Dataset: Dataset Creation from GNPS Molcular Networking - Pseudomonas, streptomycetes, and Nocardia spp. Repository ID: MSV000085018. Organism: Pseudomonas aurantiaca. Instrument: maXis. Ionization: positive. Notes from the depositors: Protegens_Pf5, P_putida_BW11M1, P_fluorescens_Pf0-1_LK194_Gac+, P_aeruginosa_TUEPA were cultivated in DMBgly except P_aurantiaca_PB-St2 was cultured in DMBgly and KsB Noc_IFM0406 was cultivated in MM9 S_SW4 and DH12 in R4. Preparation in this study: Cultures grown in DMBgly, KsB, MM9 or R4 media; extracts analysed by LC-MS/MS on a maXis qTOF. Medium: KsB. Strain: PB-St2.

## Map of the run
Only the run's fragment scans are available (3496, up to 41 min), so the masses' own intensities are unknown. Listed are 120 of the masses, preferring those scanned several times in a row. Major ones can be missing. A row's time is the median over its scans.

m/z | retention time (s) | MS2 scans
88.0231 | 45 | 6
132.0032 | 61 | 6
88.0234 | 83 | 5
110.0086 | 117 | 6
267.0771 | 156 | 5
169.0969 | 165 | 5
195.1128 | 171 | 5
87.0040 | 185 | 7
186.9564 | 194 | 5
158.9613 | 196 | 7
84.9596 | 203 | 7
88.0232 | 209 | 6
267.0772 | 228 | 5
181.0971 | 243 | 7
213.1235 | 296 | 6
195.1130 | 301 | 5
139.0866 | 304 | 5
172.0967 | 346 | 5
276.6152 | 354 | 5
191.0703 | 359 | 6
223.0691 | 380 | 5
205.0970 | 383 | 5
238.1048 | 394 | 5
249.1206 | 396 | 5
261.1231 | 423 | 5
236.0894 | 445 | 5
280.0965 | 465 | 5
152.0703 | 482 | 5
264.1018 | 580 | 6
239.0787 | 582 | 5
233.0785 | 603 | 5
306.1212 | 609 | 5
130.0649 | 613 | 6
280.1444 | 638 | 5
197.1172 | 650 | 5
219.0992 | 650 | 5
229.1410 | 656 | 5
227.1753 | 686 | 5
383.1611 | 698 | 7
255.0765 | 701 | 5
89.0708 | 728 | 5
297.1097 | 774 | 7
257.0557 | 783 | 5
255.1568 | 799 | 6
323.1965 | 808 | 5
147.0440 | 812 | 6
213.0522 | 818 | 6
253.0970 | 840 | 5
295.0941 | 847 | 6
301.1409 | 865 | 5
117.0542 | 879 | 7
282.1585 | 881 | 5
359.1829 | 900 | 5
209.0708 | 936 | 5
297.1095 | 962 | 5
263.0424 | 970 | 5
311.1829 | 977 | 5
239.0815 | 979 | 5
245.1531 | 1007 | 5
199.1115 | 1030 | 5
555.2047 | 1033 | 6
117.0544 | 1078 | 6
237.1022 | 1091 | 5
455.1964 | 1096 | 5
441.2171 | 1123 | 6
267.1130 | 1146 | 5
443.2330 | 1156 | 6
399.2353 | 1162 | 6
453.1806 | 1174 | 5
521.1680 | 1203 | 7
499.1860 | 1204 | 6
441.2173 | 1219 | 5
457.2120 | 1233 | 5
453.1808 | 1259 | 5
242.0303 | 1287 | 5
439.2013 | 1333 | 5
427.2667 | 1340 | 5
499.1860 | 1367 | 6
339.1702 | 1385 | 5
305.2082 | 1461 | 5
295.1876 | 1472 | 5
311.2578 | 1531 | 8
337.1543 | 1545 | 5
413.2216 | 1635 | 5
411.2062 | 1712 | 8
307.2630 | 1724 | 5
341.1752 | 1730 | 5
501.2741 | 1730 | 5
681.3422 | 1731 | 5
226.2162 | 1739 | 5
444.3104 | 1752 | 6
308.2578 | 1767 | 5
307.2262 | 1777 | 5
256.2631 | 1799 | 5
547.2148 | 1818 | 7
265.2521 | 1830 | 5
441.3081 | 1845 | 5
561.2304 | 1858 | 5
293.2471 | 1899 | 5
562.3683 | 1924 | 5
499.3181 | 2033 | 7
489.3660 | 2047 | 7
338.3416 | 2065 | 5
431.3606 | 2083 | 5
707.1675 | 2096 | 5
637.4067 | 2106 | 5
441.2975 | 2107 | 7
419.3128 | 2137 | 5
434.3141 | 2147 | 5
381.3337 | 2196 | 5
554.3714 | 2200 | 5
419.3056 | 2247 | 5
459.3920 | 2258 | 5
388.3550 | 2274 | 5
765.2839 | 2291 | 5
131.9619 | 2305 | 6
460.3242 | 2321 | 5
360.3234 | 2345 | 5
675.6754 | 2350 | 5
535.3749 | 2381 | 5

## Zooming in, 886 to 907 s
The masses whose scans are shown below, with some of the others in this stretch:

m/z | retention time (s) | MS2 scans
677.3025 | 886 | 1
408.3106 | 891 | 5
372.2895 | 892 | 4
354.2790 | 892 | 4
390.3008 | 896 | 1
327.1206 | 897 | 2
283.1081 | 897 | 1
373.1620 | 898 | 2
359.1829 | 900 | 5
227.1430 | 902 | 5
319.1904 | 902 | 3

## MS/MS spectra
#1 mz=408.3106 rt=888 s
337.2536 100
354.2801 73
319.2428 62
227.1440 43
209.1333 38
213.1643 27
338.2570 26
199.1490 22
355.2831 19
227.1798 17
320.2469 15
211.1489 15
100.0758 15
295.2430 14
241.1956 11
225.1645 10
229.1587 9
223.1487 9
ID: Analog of glycocholic acid (CC(CCC(=O)NCC(=O)O)C1CCC2C3C(O)CC4CC(O)CCC4(C)C3CC(O)C12C); mass difference -58.0055, -C2H2O2. Likely C24H41NO4, observed as [M+H]+. The link is tentative.
Peak assignments:
- 354.2801 C24H36NO+ (loss of 3 H2O)
- 337.2536 C24H33O+
- 319.2428 C24H31+
- 295.2430 C22H31+
- 223.1487 C17H19+
- 213.1643 C16H21+
- 211.1489 C16H19+
- 209.1333 C16H17+
- 199.1490 C15H19+
- 100.0758 C5H10NO+

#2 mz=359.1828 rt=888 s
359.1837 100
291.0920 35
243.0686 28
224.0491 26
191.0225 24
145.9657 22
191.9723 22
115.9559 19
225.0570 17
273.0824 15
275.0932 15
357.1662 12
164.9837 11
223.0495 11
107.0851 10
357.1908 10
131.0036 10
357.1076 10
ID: No annotation.

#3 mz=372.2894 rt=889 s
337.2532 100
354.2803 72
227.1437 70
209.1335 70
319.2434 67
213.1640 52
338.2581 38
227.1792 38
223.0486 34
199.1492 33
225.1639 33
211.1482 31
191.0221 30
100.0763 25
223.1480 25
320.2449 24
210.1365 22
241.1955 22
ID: Ion formula C24H38NO2+; adduct and structure open. Likely class: Steroids and steroid derivatives.
Peak assignments:
- 354.2803 C24H36NO+ (loss of H2O)
- 337.2532 C24H33O+ (loss of H2O + NH3)
- 319.2434 C24H31+ (loss of 2 H2O + NH3)
- 241.1955 C18H25+
- 227.1792 C17H23+
- 227.1437 C16H19O+
- 225.1639 C17H21+
- 213.1640 C16H21+
- 211.1482 C16H19+
- 199.1492 C15H19+
- 100.0763 C5H10NO+

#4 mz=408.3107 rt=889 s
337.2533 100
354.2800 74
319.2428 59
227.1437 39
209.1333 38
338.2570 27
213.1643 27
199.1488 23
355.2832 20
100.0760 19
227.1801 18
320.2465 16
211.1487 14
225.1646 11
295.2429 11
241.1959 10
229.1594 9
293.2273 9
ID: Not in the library, but it fragments like glycocholic acid (CC(CCC(=O)NCC(=O)O)C1CCC2C3C(O)CC4CC(O)CCC4(C)C3CC(O)C12C) offset by -58.0055 = -C2H2O2. So [M+H]+ of C24H41NO4. The link is tentative.
Peak assignments:
- 354.2800 C24H36NO+ (loss of 3 H2O)
- 337.2533 C24H33O+
- 319.2428 C24H31+
- 295.2429 C22H31+
- 293.2273 C22H29+
- 213.1643 C16H21+
- 211.1487 C16H19+
- 209.1333 C16H17+
- 199.1488 C15H19+
- 100.0760 C5H10NO+

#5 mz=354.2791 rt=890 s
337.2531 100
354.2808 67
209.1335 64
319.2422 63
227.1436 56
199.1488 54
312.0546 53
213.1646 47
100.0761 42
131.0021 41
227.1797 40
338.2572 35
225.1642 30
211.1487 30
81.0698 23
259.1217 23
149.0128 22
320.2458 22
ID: Ion formula probably C24H36NO+.
Peak assignments:
- 354.2808 precursor
- 337.2531 C24H33O+ (loss of NH3)
- 319.2422 C24H31+ (loss of H2O + NH3)
- 227.1797 C17H23+
- 227.1436 C16H19O+
- 225.1642 C17H21+
- 213.1646 C16H21+
- 211.1487 C16H19+
- 209.1335 C16H17+
- 199.1488 C15H19+
- 100.0761 C5H10NO+
- 81.0698 C6H9+
Candidates for C24H39NO3 [M+H-2H2O]+, with the chance of each:
- CC(CCC(N)=O)C1CCC2=C3CCC4CC(O)CCC4(C)C3CC(O)C21C, p=0.47
- something else, p=0.53

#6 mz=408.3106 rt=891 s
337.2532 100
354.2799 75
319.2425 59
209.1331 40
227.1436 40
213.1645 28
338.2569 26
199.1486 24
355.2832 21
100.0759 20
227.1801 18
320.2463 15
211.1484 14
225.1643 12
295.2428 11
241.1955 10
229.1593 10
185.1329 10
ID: Level 3: related to the [M+H]+ ion of glycocholic acid, CC(CCC(=O)NCC(=O)O)C1CCC2C3C(O)CC4CC(O)CCC4(C)C3CC(O)C12C, with -C2H2O2 (-58.0055 Da). Ion C24H42NO4+, neutral C24H41NO4. The link is tentative.
Peak assignments:
- 354.2799 C24H36NO+ (loss of 3 H2O)
- 337.2532 C24H33O+
- 319.2425 C24H31+
- 295.2428 C22H31+
- 213.1645 C16H21+
- 211.1484 C16H19+
- 209.1331 C16H17+
- 199.1486 C15H19+
- 185.1329 C14H17+
- 100.0759 C5H10NO+

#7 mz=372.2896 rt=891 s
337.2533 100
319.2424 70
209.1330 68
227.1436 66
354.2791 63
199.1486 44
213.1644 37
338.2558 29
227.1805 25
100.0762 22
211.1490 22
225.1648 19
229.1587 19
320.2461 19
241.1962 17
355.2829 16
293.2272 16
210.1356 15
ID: [M+H-2H2O]+ of C24H41NO4; best candidate, uncertain: CC(CCC(N)=O)C1CCC2C3C(O)CC4CC(O)CCC4(C)C3CC(O)C12C.
Peak assignments:
- 354.2791 C24H36NO+ (loss of H2O)
- 337.2533 C24H33O+ (loss of H2O + NH3)
- 319.2424 C24H31+ (loss of 2 H2O + NH3)
- 293.2272 C22H29+
- 241.1962 C18H25+
- 229.1587 C16H21O+
- 227.1805 C17H23+
- 227.1436 C16H19O+
- 225.1648 C17H21+
- 213.1644 C16H21+
- 211.1490 C16H19+
- 199.1486 C15H19+
- 100.0762 C5H10NO+
Candidates for C24H41NO4 [M+H-2H2O]+, with the chance of each:
- CC(CCC(N)=O)C1CCC2C3C(O)CC4CC(O)CCC4(C)C3CC(O)C12C, p=0.54
- something else, p=0.46

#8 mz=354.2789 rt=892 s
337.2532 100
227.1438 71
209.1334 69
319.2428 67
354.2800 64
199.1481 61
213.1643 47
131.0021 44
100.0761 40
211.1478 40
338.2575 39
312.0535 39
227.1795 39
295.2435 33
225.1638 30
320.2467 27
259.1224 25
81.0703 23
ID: Ion formula probably C24H36NO+.
Peak assignments:
- 354.2800 precursor
- 337.2532 C24H33O+ (loss of NH3)
- 319.2428 C24H31+ (loss of H2O + NH3)
- 295.2435 C22H31+ (loss of C2H5NO)
- 227.1795 C17H23+
- 227.1438 C16H19O+
- 225.1638 C17H21+
- 213.1643 C16H21+
- 211.1478 C16H19+
- 209.1334 C16H17+
- 199.1481 C15H19+
- 100.0761 C5H10NO+
- 81.0703 C6H9+
Candidates for C24H39NO3 [M+H-2H2O]+, with the chance of each:
- CC(CCC(N)=O)C1CCC2=C3CCC4CC(O)CCC4(C)C3CC(O)C21C, p=0.47
- something else, p=0.53

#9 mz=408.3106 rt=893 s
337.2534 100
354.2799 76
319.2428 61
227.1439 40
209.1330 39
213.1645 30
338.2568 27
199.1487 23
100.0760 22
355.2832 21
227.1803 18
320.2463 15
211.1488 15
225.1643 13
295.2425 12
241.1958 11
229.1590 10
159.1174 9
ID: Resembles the [M+H]+ spectrum of glycocholic acid (CC(CCC(=O)NCC(=O)O)C1CCC2C3C(O)CC4CC(O)CCC4(C)C3CC(O)C12C, m/z 466.3163); the precursor differs by -C2H2O2. Ion C24H42NO4+, neutral C24H41NO4. The link is tentative.
Peak assignments:
- 354.2799 C24H36NO+ (loss of 3 H2O)
- 337.2534 C24H33O+
- 319.2428 C24H31+
- 295.2425 C22H31+
- 213.1645 C16H21+
- 211.1488 C16H19+
- 209.1330 C16H17+
- 199.1487 C15H19+
- 159.1174 C12H15+
- 100.0760 C5H10NO+

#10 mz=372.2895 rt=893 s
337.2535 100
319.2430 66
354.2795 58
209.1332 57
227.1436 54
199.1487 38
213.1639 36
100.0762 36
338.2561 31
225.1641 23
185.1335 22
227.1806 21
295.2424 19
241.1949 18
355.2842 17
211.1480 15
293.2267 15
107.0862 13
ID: [M+H-2H2O]+ of C24H41NO4; a weak lead is CC(CCC(N)=O)C1CCC2C3C(O)CC4CC(O)CCC4(C)C3CC(O)C12C or something close to it. Likely class: Steroids and steroid derivatives.
Peak assignments:
- 354.2795 C24H36NO+ (loss of H2O)
- 337.2535 C24H33O+ (loss of H2O + NH3)
- 319.2430 C24H31+ (loss of 2 H2O + NH3)
- 295.2424 C22H31+ (loss of C2H7NO2)
- 293.2267 C22H29+
- 241.1949 C18H25+
- 227.1806 C17H23+
- 227.1436 C16H19O+
- 225.1641 C17H21+
- 213.1639 C16H21+
- 211.1480 C16H19+
- 199.1487 C15H19+
- 185.1335 C14H17+
- 107.0862 C8H11+
- 100.0762 C5H10NO+
Candidates for C24H41NO4 [M+H-2H2O]+, with the chance of each:
- CC(CCC(N)=O)C1CCC2C3C(O)CC4CC(O)CCC4(C)C3CC(O)C12C, p=0.38
- something else, p=0.62

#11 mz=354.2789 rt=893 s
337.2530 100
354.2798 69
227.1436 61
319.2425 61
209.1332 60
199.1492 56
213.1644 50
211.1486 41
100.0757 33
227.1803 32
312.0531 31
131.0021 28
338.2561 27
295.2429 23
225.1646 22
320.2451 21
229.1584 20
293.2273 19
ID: Ion formula probably C24H36NO+.
Peak assignments:
- 354.2798 precursor
- 337.2530 C24H33O+ (loss of NH3)
- 319.2425 C24H31+ (loss of H2O + NH3)
- 295.2429 C22H31+ (loss of C2H5NO)
- 293.2273 C22H29+ (loss of C2H7NO)
- 229.1584 C16H21O+
- 227.1803 C17H23+
- 227.1436 C16H19O+
- 225.1646 C17H21+
- 213.1644 C16H21+
- 211.1486 C16H19+
- 209.1332 C16H17+
- 199.1492 C15H19+
- 100.0757 C5H10NO+

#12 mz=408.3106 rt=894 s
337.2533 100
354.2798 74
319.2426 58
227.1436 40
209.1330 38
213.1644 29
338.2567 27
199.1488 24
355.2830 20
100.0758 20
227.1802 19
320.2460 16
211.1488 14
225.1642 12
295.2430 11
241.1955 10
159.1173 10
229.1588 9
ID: Level 3: related to the [M+H]+ ion of glycocholic acid, CC(CCC(=O)NCC(=O)O)C1CCC2C3C(O)CC4CC(O)CCC4(C)C3CC(O)C12C, with -C2H2O2 (-58.0055 Da). Formula C24H41NO4, [M+H]+. The scaffold is a hypothesis.
Peak assignments:
- 354.2798 C24H36NO+ (loss of 3 H2O)
- 337.2533 C24H33O+
- 319.2426 C24H31+
- 295.2430 C22H31+
- 213.1644 C16H21+
- 211.1488 C16H19+
- 209.1330 C16H17+
- 199.1488 C15H19+
- 159.1173 C12H15+
- 100.0758 C5H10NO+

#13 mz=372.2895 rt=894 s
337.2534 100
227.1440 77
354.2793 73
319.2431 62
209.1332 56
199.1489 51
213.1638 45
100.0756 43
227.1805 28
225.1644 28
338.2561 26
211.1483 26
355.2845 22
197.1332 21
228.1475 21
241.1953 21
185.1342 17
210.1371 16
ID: [M+H-2H2O]+ of C24H41NO4; a weak lead is CC(CCC(N)=O)C1CCC2C3C(O)CC4CC(O)CCC4(C)C3CC(O)C12C or something close to it. Likely class: Steroids and steroid derivatives.
Peak assignments:
- 354.2793 C24H36NO+ (loss of H2O)
- 337.2534 C24H33O+ (loss of H2O + NH3)
- 319.2431 C24H31+ (loss of 2 H2O + NH3)
- 241.1953 C18H25+
- 227.1805 C17H23+
- 227.1440 C16H19O+
- 225.1644 C17H21+
- 213.1638 C16H21+
- 211.1483 C16H19+
- 199.1489 C15H19+
- 197.1332 C15H17+
- 100.0756 C5H10NO+
Candidates for C24H41NO4 [M+H-2H2O]+, with the chance of each:
- CC(CCC(N)=O)C1CCC2C3C(O)CC4CC(O)CCC4(C)C3CC(O)C12C, p=0.38
- something else, p=0.62

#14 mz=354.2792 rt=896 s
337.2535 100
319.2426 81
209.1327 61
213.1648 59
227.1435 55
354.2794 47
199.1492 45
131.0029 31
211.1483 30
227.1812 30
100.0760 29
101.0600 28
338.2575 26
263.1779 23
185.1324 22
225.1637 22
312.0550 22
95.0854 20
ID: [M+H-2H2O]+ of C24H39NO3; best candidate, uncertain: CC(CCC(N)=O)C1CCC2=C3CCC4CC(O)CCC4(C)C3CC(O)C21C. Likely class: Steroids and steroid derivatives.
Peak assignments:
- 354.2794 precursor
- 337.2535 C24H33O+ (loss of NH3)
- 319.2426 C24H31+ (loss of H2O + NH3)
- 227.1435 C16H19O+
- 225.1637 C17H21+
- 213.1648 C16H21+
- 211.1483 C16H19+
- 209.1327 C16H17+
- 199.1492 C15H19+
- 185.1324 C14H17+
- 100.0760 C5H10NO+
- 95.0854 C7H11+
Candidates for C24H39NO3 [M+H-2H2O]+, with the chance of each:
- CC(CCC(N)=O)C1CCC2=C3CCC4CC(O)CCC4(C)C3CC(O)C21C, p=0.62
- CC(CCC(N)=O)C1CCC2C3C(=O)CC4CC(O)CCC4(C)C3CCC12C, p=0.04
- something else, p=0.34

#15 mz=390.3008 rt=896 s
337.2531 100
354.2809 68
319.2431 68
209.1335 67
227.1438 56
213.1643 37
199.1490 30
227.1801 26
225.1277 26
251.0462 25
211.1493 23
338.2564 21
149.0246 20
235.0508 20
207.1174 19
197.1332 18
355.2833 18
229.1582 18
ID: Appears at about the same time as scan 14, and together they fit one molecule, C24H39NO3, as [M+H-2H2O]+ there and [M+H]+ here. So this ion is probably C24H40NO3+.
Peak assignments:
- 354.2809 C24H36NO+ (loss of 2 H2O)
- 337.2531 C24H33O+ (loss of 2 H2O + NH3)
- 319.2431 C24H31+
- 227.1801 C17H23+
- 213.1643 C16H21+
- 211.1493 C16H19+
- 209.1335 C16H17+
- 207.1174 C16H15+
- 199.1490 C15H19+
- 197.1332 C15H17+
- 149.0246 C8H5O3+
Candidates for C24H41NO4 [M+H-H2O]+, with the chance of each:
- CC(CCC(N)=O)C1CCC2C3C(O)CC4CC(O)CCC4(C)C3CC(O)C12C, p=0.47
- something else, p=0.53

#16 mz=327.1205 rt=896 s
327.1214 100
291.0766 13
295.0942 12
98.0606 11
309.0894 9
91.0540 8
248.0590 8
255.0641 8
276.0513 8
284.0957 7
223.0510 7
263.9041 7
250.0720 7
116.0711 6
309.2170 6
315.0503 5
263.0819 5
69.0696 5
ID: Mass differences fit CH4O to 295.0942. Small ions: 116.0711 C5H10NO2+, 98.0606 C5H8NO+, 91.0540 C7H7+, 69.0696 C5H9+.

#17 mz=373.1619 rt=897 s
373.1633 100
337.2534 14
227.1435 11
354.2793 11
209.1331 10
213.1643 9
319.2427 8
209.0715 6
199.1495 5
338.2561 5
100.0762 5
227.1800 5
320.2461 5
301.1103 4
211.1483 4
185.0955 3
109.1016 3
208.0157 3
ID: Ion formula probably C19H26NaO6+.

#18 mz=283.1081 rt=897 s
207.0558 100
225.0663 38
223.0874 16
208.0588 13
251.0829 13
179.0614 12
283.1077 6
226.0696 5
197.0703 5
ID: Mass differences fit CH4O to 251.0829, C2H4O2 to 223.0874. Tentative formulas, best first: C16H15N2O3+ 0.48.

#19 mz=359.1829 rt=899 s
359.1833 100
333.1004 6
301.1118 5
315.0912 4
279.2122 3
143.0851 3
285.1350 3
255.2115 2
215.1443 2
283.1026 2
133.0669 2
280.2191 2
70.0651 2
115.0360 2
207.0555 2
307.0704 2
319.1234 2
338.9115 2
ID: Small ions: 70.0651 C4H8N+.

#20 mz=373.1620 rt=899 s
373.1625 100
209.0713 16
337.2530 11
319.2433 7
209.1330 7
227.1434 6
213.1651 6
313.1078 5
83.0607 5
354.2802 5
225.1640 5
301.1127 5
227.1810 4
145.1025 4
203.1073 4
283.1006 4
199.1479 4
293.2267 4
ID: Small ions: 83.0607 C4H7N2+.

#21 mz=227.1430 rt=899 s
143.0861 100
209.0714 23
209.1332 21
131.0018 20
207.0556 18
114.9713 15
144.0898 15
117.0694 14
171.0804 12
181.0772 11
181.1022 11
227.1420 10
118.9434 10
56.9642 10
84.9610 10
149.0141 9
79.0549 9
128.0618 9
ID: Ion formula probably C16H19O+.
Peak assignments:
- 227.1420 precursor
- 209.1332 C16H17+ (loss of H2O)
- 181.1022 C14H13+ (loss of C2H6O)
- 171.0804 C12H11O+ (loss of C4H8)
- 143.0861 C11H11+ (loss of C5H8O)
- 117.0694 C9H9+
- 79.0549 C6H7+

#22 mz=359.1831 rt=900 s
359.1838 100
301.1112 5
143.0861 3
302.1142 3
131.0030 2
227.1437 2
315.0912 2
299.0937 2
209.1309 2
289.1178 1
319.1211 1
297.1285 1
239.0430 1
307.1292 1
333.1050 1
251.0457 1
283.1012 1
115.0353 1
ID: Ion formula probably C19H28NaO5+.

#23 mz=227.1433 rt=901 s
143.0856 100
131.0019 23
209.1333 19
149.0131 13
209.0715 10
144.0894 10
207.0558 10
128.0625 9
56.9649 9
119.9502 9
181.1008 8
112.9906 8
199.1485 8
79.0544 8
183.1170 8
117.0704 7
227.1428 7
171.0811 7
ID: Ion formula probably C16H19O+.
Peak assignments:
- 227.1428 precursor
- 209.1333 C16H17+ (loss of H2O)
- 199.1485 C15H19+ (loss of CO)
- 183.1170 C14H15+ (loss of C2H4O)
- 181.1008 C14H13+ (loss of C2H6O)
- 171.0811 C12H11O+ (loss of C4H8)
- 143.0856 C11H11+ (loss of C5H8O)
- 117.0704 C9H9+
- 79.0544 C6H7+

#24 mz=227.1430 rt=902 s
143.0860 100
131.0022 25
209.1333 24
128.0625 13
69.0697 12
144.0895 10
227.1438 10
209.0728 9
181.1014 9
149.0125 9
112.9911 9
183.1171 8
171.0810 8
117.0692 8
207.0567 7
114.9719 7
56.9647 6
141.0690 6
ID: Ion formula probably C16H19O+.
Peak assignments:
- 227.1438 precursor
- 209.1333 C16H17+ (loss of H2O)
- 183.1171 C14H15+ (loss of C2H4O)
- 181.1014 C14H13+ (loss of C2H6O)
- 171.0810 C12H11O+ (loss of C4H8)
- 143.0860 C11H11+ (loss of C5H8O)
- 128.0625 C10H8+•
- 117.0692 C9H9+
- 69.0697 C5H9+

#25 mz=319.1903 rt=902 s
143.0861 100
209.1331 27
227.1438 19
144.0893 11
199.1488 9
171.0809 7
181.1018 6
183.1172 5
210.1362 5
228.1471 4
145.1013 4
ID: Ion formula C19H27O4+; adduct and structure open.
Peak assignments:
- 227.1438 C16H19O+ (loss of C3H8O3)
- 209.1331 C16H17+
- 199.1488 C15H19+
- 183.1172 C14H15+
- 171.0809 C12H11O+
- 145.1013 C11H13+
- 143.0861 C11H11+

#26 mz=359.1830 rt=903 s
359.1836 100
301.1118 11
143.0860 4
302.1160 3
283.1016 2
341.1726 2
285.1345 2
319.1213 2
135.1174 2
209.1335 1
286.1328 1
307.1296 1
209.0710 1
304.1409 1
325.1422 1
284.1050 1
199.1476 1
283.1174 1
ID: Ion formula probably C19H28NaO5+. This spectrum alone may not be enough to confirm it.

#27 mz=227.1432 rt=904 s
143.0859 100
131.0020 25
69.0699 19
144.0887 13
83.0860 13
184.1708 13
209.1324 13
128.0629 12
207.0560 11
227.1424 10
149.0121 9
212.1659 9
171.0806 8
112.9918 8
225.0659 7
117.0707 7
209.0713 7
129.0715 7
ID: Ion formula probably C16H19O+.
Peak assignments:
- 227.1424 precursor
- 209.1324 C16H17+ (loss of H2O)
- 171.0806 C12H11O+ (loss of C4H8)
- 143.0859 C11H11+ (loss of C5H8O)
- 128.0629 C10H8+•
- 117.0707 C9H9+
- 83.0860 C6H11+
- 69.0699 C5H9+

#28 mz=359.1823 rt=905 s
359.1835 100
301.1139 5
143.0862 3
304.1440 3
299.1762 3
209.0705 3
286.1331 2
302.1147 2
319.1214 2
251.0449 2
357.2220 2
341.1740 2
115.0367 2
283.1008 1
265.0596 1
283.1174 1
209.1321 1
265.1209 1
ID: Mass differences fit H2O to 341.1740. Small ions: 143.0862 C11H11+.

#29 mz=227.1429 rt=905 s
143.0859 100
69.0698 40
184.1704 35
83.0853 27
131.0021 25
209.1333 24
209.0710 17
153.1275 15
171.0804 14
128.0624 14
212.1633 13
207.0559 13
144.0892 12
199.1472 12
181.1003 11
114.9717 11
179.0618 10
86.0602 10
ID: Ion formula probably C16H19O+.
Peak assignments:
- 209.1333 C16H17+ (loss of H2O)
- 171.0804 C12H11O+ (loss of C4H8)
- 143.0859 C11H11+ (loss of C5H8O)
- 128.0624 C10H8+•
- 83.0853 C6H11+
- 69.0698 C5H9+

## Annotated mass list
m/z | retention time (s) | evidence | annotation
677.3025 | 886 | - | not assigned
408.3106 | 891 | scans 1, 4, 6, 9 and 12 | probably C24H41NO4 [M+H]+
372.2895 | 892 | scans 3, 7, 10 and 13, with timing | tentatively CC(CCC(N)=O)C1CCC2C3C(O)CC4CC(O)CCC4(C)C3CC(O)C12C, C24H41NO4 [M+H-2H2O]+, though it may just be [M+H-H2O]+ of the molecule that gives 354.2790 (C24H39NO3)
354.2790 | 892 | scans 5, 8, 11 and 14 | tentatively CC(CCC(N)=O)C1CCC2=C3CCC4CC(O)CCC4(C)C3CC(O)C21C, C24H39NO3 [M+H-2H2O]+
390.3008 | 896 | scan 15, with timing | probably [M+H]+ of the molecule that gives 354.2790 (C24H39NO3)
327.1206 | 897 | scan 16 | not assigned
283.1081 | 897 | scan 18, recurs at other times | not assigned (perhaps background, or a peak's tail)
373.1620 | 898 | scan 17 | tentatively C19H26NaO6+
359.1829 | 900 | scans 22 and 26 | tentatively C19H28NaO5+
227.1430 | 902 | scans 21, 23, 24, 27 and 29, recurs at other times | tentatively C16H19O+ (perhaps background, or a peak's tail)
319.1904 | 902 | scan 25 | C19H27O4+

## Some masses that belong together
- At 892 s, 2 masses probably come from one molecule, tentatively CC(CCC(N)=O)C1CCC2=C3CCC4CC(O)CCC4(C)C3CC(O)C21C (C24H39NO3): 354.2790 [M+H-2H2O]+ and 390.3008 [M+H]+.